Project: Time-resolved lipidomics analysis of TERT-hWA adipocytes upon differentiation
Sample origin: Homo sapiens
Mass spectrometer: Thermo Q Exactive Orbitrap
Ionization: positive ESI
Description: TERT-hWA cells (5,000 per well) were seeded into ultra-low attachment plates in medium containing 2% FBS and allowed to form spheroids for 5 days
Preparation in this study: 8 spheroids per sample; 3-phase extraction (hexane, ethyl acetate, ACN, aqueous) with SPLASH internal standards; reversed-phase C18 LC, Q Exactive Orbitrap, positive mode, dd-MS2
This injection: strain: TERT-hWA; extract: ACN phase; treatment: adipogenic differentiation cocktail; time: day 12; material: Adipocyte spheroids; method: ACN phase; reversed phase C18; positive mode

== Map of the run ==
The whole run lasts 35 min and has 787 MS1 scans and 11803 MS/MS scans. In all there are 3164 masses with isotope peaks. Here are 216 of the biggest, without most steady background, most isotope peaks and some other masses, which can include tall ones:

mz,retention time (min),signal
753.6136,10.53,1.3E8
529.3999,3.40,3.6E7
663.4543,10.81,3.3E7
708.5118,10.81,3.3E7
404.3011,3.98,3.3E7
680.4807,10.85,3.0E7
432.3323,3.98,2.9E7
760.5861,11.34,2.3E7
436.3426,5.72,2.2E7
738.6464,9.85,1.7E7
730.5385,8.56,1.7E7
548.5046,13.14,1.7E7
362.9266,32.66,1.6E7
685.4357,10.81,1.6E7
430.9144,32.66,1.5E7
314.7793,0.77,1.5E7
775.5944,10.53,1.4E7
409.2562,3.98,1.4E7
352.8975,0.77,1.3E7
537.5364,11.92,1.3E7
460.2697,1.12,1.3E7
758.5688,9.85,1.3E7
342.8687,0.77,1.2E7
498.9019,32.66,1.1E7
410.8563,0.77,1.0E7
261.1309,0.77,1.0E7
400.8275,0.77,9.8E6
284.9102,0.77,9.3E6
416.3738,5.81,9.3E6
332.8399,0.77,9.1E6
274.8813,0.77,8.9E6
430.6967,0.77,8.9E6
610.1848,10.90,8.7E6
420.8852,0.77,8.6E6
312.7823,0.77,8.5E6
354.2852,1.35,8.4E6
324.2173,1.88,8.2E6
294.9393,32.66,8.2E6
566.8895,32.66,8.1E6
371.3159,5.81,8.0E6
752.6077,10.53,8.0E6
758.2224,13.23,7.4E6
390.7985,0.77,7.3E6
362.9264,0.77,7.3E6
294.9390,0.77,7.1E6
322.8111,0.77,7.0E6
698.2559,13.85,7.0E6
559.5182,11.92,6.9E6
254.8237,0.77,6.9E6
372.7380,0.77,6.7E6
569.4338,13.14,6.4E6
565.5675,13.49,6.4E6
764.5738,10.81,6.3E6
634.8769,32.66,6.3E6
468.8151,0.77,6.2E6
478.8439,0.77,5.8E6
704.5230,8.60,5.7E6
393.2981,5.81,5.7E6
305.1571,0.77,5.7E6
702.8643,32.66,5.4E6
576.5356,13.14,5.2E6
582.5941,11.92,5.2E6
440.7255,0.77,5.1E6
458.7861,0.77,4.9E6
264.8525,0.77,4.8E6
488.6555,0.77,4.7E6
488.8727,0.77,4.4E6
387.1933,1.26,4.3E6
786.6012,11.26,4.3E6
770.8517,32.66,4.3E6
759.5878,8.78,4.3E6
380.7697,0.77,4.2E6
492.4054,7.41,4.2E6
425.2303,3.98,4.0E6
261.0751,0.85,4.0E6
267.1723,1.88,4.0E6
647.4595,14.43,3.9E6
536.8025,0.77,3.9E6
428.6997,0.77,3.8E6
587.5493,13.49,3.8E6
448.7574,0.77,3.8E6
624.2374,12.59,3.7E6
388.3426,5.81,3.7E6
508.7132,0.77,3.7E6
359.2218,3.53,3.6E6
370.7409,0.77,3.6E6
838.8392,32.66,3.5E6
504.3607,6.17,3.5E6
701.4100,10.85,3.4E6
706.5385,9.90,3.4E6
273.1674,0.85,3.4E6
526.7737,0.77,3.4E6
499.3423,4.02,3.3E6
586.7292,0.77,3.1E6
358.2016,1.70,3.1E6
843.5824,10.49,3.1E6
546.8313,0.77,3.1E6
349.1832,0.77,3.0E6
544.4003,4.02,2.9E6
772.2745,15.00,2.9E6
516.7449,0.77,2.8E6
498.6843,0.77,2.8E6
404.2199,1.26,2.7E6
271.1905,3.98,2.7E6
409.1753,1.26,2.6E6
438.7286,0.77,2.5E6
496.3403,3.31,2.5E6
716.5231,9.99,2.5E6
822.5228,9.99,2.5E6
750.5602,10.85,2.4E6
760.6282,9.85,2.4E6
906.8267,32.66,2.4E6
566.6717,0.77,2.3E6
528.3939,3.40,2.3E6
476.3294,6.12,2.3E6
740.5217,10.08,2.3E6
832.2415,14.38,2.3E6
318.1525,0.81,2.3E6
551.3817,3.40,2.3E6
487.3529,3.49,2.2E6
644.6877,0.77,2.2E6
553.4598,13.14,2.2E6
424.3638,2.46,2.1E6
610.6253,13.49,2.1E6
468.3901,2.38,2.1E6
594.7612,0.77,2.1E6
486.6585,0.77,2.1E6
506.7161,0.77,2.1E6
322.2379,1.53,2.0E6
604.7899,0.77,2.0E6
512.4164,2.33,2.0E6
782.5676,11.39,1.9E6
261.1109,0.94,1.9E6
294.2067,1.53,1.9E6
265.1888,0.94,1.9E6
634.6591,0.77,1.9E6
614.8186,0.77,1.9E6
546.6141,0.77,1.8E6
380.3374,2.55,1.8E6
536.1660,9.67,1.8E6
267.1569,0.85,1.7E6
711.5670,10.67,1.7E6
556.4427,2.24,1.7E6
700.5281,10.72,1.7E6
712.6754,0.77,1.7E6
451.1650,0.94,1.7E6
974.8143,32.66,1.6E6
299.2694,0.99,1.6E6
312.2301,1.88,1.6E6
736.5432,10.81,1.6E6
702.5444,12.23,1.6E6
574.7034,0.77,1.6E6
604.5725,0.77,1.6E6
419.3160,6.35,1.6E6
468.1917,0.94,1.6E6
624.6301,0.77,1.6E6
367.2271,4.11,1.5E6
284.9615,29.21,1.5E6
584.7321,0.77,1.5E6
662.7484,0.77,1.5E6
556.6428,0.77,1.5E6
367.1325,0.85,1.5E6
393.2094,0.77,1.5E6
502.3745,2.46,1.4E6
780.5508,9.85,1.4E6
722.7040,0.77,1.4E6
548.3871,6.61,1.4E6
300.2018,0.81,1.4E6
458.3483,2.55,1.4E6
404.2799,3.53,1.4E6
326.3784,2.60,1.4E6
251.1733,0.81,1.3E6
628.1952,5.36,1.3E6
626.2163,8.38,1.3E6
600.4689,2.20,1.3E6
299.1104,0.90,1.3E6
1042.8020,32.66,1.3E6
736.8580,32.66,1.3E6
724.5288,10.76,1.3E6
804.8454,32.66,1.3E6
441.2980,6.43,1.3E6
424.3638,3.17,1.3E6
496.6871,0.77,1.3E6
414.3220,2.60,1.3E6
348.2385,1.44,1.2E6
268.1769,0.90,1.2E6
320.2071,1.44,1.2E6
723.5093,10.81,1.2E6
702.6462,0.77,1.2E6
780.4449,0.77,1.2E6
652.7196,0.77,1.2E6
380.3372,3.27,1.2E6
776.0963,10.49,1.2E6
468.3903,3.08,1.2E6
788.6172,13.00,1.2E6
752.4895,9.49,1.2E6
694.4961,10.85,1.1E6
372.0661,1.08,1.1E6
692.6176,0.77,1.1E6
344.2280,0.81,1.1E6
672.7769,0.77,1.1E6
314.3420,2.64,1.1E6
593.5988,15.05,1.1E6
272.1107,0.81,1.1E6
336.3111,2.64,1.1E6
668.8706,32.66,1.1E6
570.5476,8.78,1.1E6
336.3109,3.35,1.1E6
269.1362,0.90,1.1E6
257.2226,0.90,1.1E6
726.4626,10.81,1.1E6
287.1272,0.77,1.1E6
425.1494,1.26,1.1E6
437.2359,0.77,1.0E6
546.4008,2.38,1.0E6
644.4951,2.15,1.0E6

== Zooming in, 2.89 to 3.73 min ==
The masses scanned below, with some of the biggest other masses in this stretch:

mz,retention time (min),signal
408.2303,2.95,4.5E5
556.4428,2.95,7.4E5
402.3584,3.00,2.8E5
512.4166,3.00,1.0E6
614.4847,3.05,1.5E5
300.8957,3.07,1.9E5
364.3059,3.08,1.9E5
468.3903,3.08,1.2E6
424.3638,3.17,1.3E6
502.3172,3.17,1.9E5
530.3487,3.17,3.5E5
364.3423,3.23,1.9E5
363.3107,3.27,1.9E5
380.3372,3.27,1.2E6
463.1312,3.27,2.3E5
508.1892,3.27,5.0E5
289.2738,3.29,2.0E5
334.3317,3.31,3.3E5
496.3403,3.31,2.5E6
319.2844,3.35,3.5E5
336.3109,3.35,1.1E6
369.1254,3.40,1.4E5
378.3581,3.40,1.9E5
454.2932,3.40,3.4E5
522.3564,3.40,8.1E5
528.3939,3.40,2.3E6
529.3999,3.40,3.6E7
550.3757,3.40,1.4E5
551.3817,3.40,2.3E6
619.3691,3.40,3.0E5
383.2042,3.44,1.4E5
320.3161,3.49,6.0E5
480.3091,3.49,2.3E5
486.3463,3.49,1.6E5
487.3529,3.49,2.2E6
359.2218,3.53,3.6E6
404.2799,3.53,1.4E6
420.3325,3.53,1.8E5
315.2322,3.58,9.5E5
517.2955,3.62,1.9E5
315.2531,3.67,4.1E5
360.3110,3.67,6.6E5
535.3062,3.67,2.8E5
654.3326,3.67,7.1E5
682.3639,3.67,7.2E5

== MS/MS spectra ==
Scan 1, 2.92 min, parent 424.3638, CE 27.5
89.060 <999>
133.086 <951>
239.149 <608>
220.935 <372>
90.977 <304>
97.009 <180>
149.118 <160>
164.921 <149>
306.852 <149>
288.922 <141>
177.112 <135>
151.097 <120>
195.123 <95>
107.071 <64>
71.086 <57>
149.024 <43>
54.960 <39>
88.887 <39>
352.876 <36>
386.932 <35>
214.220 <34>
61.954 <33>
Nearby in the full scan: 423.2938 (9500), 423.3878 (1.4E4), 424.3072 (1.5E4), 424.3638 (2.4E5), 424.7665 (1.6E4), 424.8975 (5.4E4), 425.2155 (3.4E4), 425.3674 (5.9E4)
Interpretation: Tentatively Laureth-5, CCCCCCCCCCCCOCCOCCOCCOCCOCCO or a related isomer (C22H46O6, [M+NH4]+). Confidence 0.59. Likely class: Organooxygen compounds.
Peaks: 239.149: C10H23O6+; 195.123: C8H19O5+; 151.097: C6H15O4+; 149.118: C7H17O3+; 107.071: C4H11O3+; 71.086: C5H11+

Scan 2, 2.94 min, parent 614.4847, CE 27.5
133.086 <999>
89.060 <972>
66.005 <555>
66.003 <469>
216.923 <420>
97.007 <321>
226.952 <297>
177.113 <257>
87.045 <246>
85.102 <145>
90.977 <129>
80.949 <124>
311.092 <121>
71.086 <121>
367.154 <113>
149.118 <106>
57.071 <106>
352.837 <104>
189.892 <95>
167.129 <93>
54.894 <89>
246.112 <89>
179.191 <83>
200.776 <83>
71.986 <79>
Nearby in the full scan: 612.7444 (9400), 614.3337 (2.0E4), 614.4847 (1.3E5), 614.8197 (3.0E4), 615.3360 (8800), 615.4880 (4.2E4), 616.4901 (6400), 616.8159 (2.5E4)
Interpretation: Likely formula C31H64O10 ([M+NH4]+, ion C31H68NO10+). Confidence 0.75.
Chance of each structure for C31H64O10 [M+NH4]+: CCCCCCCCCCCCCOCCOCCOCCOCCOCCOCCOCCOCCOCCO (0.21); something else (0.79)
Peaks: 177.113: C8H17O4+; 149.118: C7H17O3+; 133.086: C6H13O3+; 89.060: C4H9O2+; 87.045: C4H7O2+; 85.102: C6H13+; 71.086: C5H11+; 57.071: C4H9+

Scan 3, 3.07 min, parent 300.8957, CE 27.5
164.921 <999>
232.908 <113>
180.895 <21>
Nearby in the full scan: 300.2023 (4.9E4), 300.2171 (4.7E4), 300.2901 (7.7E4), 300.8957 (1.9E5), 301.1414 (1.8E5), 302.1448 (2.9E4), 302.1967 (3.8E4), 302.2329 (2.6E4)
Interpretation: Reads as inorganic or metal-containing ion. Confidence 0.80. The spectrum may be mixed.

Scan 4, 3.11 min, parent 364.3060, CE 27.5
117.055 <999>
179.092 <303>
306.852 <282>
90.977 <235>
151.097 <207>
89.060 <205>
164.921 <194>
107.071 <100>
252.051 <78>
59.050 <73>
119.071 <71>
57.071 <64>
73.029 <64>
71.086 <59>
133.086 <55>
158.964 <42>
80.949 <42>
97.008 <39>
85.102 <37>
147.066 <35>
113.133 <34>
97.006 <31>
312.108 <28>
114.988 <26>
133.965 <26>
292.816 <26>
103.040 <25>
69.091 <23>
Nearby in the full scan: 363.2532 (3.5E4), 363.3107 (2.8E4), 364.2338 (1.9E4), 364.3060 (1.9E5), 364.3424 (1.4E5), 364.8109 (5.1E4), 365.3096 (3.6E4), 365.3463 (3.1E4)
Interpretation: Tentatively methyl 2-[2-(2-dodecoxyethoxy)ethoxy]acetate, CCCCCCCCCCCCOCCOCCOCC(=O)OC or a related isomer (C19H38O5, [M+NH4]+). Confidence 0.53. The spectrum may be mixed.
Peaks: 179.092: C7H15O5+; 151.097: C6H15O4+; 119.071: C5H11O3+; 117.055: C5H9O3+; 107.071: C4H11O3+; 73.029: C3H5O2+; 71.086: C5H11+; 59.050: C3H7O+; 57.071: C4H9+

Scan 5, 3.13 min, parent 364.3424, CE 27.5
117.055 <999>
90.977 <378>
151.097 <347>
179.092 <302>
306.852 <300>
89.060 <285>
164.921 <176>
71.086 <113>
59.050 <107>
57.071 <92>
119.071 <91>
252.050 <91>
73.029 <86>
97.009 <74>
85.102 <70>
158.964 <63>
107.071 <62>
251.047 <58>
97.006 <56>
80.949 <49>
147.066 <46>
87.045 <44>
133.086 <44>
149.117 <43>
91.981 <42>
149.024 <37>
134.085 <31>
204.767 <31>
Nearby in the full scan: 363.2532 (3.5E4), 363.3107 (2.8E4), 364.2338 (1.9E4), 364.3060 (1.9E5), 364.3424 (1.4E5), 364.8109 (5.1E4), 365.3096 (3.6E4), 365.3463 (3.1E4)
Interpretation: Ion formula probably C20H46NO4+. A better scan would help confirm this. Confidence 0.72. The spectrum may be mixed.
Chance of each structure for C20H42O4 [M+NH4]+: 2-[2-(2-tetradecoxyethoxy)ethoxy]ethanol, CCCCCCCCCCCCCCOCCOCCOCCO (0.28); something else (0.72)
Peaks: 151.097: C6H15O4+; 149.117: C7H17O3+; 119.071: C5H11O3+; 117.055: C5H9O3+; 107.071: C4H11O3+; 87.045: C4H7O2+; 85.102: C6H13+; 73.029: C3H5O2+; 71.086: C5H11+; 59.050: C3H7O+; 57.071: C4H9+

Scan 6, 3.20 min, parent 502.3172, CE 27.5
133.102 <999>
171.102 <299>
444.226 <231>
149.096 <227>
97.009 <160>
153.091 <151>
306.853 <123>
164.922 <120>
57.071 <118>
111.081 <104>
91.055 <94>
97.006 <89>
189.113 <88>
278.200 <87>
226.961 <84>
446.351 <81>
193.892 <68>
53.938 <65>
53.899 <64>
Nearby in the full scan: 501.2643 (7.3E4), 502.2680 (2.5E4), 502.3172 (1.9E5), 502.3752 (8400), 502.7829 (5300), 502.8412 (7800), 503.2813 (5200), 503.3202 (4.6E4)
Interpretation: Likely CCCc1ccc(C2OC(C(O)CO)C3OC(c4ccc(CCC)cc4)OC(CCC)C3O2)cc1 (C29H40O6, [M+NH4]+). Confidence 0.78.
Chance of each structure for C29H40O6 [M+NH4]+: CCCc1ccc(C2OC(C(O)CO)C3OC(c4ccc(CCC)cc4)OC(CCC)C3O2)cc1 (0.78); something else (0.22)
Peaks: 189.113: C9H17O4+; 171.102: C9H15O3+; 153.091: C9H13O2+; 149.096: C10H13O+; 133.102: C10H13+; 111.081: C7H11O+; 91.055: C7H7+ benzyl/tropylium; 57.071: C4H9+

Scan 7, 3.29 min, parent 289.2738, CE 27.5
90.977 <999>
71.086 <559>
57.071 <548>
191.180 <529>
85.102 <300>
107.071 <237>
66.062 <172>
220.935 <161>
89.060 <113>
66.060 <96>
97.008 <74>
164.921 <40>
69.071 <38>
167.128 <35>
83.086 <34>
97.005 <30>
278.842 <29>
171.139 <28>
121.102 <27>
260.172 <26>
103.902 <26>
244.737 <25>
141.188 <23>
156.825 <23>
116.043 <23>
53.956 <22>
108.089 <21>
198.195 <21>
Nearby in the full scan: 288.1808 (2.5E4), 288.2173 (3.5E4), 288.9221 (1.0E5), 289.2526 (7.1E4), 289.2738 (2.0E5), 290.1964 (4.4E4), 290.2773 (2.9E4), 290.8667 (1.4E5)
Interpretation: Likely formula C17H36O3 ([M+H]+, ion C17H37O3+). Confidence 0.96. Likely class: Organooxygen compounds. The spectrum may be mixed.
Peaks: 191.180: C14H23+; 107.071: C4H11O3+; 85.102: C6H13+; 71.086: C5H11+; 57.071: C4H9+

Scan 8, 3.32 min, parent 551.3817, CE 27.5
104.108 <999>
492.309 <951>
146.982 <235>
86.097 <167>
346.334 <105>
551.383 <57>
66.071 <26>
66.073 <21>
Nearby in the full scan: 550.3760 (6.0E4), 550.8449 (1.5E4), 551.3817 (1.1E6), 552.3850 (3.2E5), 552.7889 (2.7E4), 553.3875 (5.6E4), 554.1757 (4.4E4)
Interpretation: Mass differences fit C3H9N to 492.309. Small ions: 104.108 C5H14NO+, 86.097 C5H12N+. No formula scored well. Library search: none.

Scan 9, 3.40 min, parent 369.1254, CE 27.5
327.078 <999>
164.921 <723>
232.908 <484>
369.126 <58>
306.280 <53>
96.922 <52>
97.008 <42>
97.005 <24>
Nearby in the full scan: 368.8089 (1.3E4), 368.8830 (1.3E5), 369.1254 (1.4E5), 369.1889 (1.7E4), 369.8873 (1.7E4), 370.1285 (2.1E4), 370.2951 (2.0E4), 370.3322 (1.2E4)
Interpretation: Likely formula C21H21O4P ([M+H]+, ion C21H22O4P+). Some main peaks are unassigned, so the spectrum may be mixed. The spectrum may be mixed.

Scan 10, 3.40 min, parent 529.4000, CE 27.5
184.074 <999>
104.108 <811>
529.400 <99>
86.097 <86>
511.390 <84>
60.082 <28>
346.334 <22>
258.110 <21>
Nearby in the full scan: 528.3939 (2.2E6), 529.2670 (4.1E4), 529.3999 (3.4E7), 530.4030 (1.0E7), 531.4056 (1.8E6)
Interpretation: Formula candidates: C32H53N2O4+, score 0.84. If right, neutral C32H52N2O4, [M+H]+. Assuming C32H53N2O4+: assigned product ions: 511.390 C32H51N2O3+, 104.108 C5H14NO+, 86.097 C5H12N+. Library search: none.

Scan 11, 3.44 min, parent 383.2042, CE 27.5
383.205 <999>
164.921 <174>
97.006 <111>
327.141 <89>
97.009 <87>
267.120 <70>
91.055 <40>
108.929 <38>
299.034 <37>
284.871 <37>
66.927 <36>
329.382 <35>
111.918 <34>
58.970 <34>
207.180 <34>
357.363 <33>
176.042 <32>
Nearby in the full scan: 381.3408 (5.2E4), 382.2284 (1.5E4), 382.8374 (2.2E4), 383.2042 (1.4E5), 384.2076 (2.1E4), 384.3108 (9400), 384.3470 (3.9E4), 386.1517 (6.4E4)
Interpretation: Ion formula probably C18H32NaO7+.

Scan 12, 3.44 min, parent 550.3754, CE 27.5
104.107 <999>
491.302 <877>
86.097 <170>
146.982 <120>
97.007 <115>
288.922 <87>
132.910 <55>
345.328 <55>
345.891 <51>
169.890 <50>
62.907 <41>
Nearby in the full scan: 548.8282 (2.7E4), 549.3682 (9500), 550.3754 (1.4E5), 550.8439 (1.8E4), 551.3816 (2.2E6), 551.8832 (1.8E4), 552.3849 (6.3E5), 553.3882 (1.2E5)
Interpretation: Mass differences fit C3H9N to 491.302. Small ions: 104.107 C5H14NO+, 86.097 C5H12N+. No formula scored well. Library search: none.

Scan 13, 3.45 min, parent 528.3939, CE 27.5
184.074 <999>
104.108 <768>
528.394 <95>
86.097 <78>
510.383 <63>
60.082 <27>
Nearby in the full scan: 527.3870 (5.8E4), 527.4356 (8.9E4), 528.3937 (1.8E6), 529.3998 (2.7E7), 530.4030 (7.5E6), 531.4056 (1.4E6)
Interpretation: Small ions: 104.108 C5H14NO+, 86.097 C5H12N+. No formula scored well. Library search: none.

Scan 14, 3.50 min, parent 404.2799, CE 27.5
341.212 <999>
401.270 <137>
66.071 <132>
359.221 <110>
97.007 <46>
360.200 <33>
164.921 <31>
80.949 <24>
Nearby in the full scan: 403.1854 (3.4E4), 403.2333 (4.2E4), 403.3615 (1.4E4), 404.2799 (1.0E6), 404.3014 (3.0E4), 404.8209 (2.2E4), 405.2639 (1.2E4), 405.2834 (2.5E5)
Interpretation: Ion formula probably C24H38NO4+. Confidence 0.83.
Peaks: 341.212: C22H29O3+

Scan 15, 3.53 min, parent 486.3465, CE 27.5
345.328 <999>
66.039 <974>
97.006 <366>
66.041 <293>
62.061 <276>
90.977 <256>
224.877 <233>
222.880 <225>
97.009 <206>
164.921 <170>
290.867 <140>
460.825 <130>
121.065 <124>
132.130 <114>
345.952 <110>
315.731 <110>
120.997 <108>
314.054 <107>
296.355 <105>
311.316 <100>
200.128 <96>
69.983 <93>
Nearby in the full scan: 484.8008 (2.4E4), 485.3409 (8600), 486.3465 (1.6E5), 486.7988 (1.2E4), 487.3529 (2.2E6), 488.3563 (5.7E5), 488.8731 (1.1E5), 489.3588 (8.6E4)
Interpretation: Mass differences fit C2H8NO4P to 345.328. Small ions: 121.065 C8H9O+. No formula scored well. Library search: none.

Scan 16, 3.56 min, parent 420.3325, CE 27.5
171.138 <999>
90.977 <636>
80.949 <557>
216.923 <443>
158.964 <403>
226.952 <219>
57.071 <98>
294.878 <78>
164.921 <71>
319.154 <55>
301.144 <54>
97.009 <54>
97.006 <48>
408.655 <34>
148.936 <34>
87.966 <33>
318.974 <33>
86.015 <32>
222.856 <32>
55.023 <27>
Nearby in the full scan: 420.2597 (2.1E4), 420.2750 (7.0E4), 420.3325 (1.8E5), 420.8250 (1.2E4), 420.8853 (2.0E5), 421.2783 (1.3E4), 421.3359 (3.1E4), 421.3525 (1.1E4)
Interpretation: Tentatively Triethylene glycol bis(2-ethylhexanoate), CCCCC(CC)C(=O)OCCOCCOCCOC(=O)C(CC)CCCC (C22H42O6, [M+NH4]+). Some main peaks are unassigned, so the spectrum may be mixed.

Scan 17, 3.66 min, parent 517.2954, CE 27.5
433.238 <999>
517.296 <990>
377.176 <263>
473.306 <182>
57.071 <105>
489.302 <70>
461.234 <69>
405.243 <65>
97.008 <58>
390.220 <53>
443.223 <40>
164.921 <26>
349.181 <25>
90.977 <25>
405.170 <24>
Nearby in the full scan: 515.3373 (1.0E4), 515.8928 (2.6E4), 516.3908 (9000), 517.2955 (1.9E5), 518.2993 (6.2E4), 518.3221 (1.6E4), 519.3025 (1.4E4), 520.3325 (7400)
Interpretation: Mass differences fit CO2 to 473.306. Formula candidates: C33H41O5+, score 0.74. Assuming C33H41O5+: fragment formulas: 489.302 C32H41O4+, 473.306 C32H41O3+, 461.234 C29H33O5+, 443.223 C29H31O4+, 433.238 C28H33O4+, 405.243 C27H33O3+, 377.176 C24H25O4+, 57.071 C4H9+. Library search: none.

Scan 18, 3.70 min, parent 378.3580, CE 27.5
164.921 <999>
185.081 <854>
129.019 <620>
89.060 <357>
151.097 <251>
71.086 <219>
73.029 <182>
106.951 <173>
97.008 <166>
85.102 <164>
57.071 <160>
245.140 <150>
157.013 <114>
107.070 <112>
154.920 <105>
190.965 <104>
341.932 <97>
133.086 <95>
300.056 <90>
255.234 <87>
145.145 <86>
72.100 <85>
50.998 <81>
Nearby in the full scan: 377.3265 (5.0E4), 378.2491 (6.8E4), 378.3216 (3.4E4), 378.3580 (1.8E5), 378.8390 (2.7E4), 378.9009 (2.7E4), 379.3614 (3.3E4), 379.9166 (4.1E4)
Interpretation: Ion formula probably C21H48NO4+. The spectrum may be mixed.

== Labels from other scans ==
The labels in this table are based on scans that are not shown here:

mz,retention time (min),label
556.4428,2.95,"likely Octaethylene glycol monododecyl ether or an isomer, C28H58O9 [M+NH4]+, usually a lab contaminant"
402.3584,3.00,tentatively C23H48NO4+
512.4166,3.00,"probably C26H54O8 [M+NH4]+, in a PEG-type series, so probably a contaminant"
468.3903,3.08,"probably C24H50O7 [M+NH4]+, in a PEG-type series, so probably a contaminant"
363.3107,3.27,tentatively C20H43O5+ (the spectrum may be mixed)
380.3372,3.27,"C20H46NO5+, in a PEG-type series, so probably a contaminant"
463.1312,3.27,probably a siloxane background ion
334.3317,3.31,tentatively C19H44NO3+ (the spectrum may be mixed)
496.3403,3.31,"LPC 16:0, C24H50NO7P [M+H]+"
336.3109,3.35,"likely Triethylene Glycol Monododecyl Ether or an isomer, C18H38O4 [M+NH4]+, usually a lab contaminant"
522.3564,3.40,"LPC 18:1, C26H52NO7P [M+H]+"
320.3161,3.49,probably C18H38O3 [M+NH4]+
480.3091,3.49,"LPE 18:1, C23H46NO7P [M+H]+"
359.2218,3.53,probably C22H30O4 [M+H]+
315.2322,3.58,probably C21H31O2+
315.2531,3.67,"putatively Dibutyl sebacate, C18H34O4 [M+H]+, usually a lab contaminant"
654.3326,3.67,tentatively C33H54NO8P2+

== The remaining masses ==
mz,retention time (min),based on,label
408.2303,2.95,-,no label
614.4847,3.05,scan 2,probably C31H64O10 [M+NH4]+
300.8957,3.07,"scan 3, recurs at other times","probably an inorganic or metal-containing ion (perhaps background, or a peak's tail)"
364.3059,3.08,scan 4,"tentatively methyl 2-[2-(2-dodecoxyethoxy)ethoxy]acetate or an isomer, C19H38O5 [M+NH4]+ (the spectrum may be mixed), usually a lab contaminant"
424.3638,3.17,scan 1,"tentatively Laureth-5 or an isomer, C22H46O6 [M+NH4]+, usually a lab contaminant"
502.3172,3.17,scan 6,"likely CCCc1ccc(C2OC(C(O)CO)C3OC(c4ccc(CCC)cc4)OC(CCC)C3O2)cc1, C29H40O6 [M+NH4]+"
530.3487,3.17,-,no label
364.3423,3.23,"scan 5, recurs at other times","tentatively C20H46NO4+ (the spectrum may be mixed) (perhaps background, or a peak's tail)"
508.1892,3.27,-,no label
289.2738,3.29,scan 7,probably C17H36O3 [M+H]+ (the spectrum may be mixed)
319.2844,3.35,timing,"probably [M+H]+ of the molecule that gives 336.3109 (likely Triethylene Glycol Monododecyl Ether or an isomer), usually a lab contaminant"
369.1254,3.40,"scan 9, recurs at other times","probably C21H21O4P [M+H]+ (the spectrum may be mixed) (perhaps background, or a peak's tail)"
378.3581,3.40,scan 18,tentatively C21H48NO4+ (the spectrum may be mixed)
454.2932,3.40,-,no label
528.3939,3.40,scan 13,no label
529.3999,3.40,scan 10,no label
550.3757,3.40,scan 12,no label
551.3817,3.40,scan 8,no label
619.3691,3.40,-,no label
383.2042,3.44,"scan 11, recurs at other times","tentatively C18H32NaO7+ (perhaps background, or a peak's tail)"
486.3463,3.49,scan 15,no label
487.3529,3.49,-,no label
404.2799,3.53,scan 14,tentatively C24H38NO4+
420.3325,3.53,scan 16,"tentatively Triethylene glycol bis(2-ethylhexanoate), C22H42O6 [M+NH4]+ (the spectrum may be mixed), usually a lab contaminant"
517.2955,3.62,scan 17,no label
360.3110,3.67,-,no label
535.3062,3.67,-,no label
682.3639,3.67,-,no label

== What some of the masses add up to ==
- At 3.35 min, 2 masses probably come from one molecule, likely Triethylene Glycol Monododecyl Ether or an isomer (C18H38O4), usually a lab contaminant: 336.3109 [M+NH4]+ and 319.2844 [M+H]+.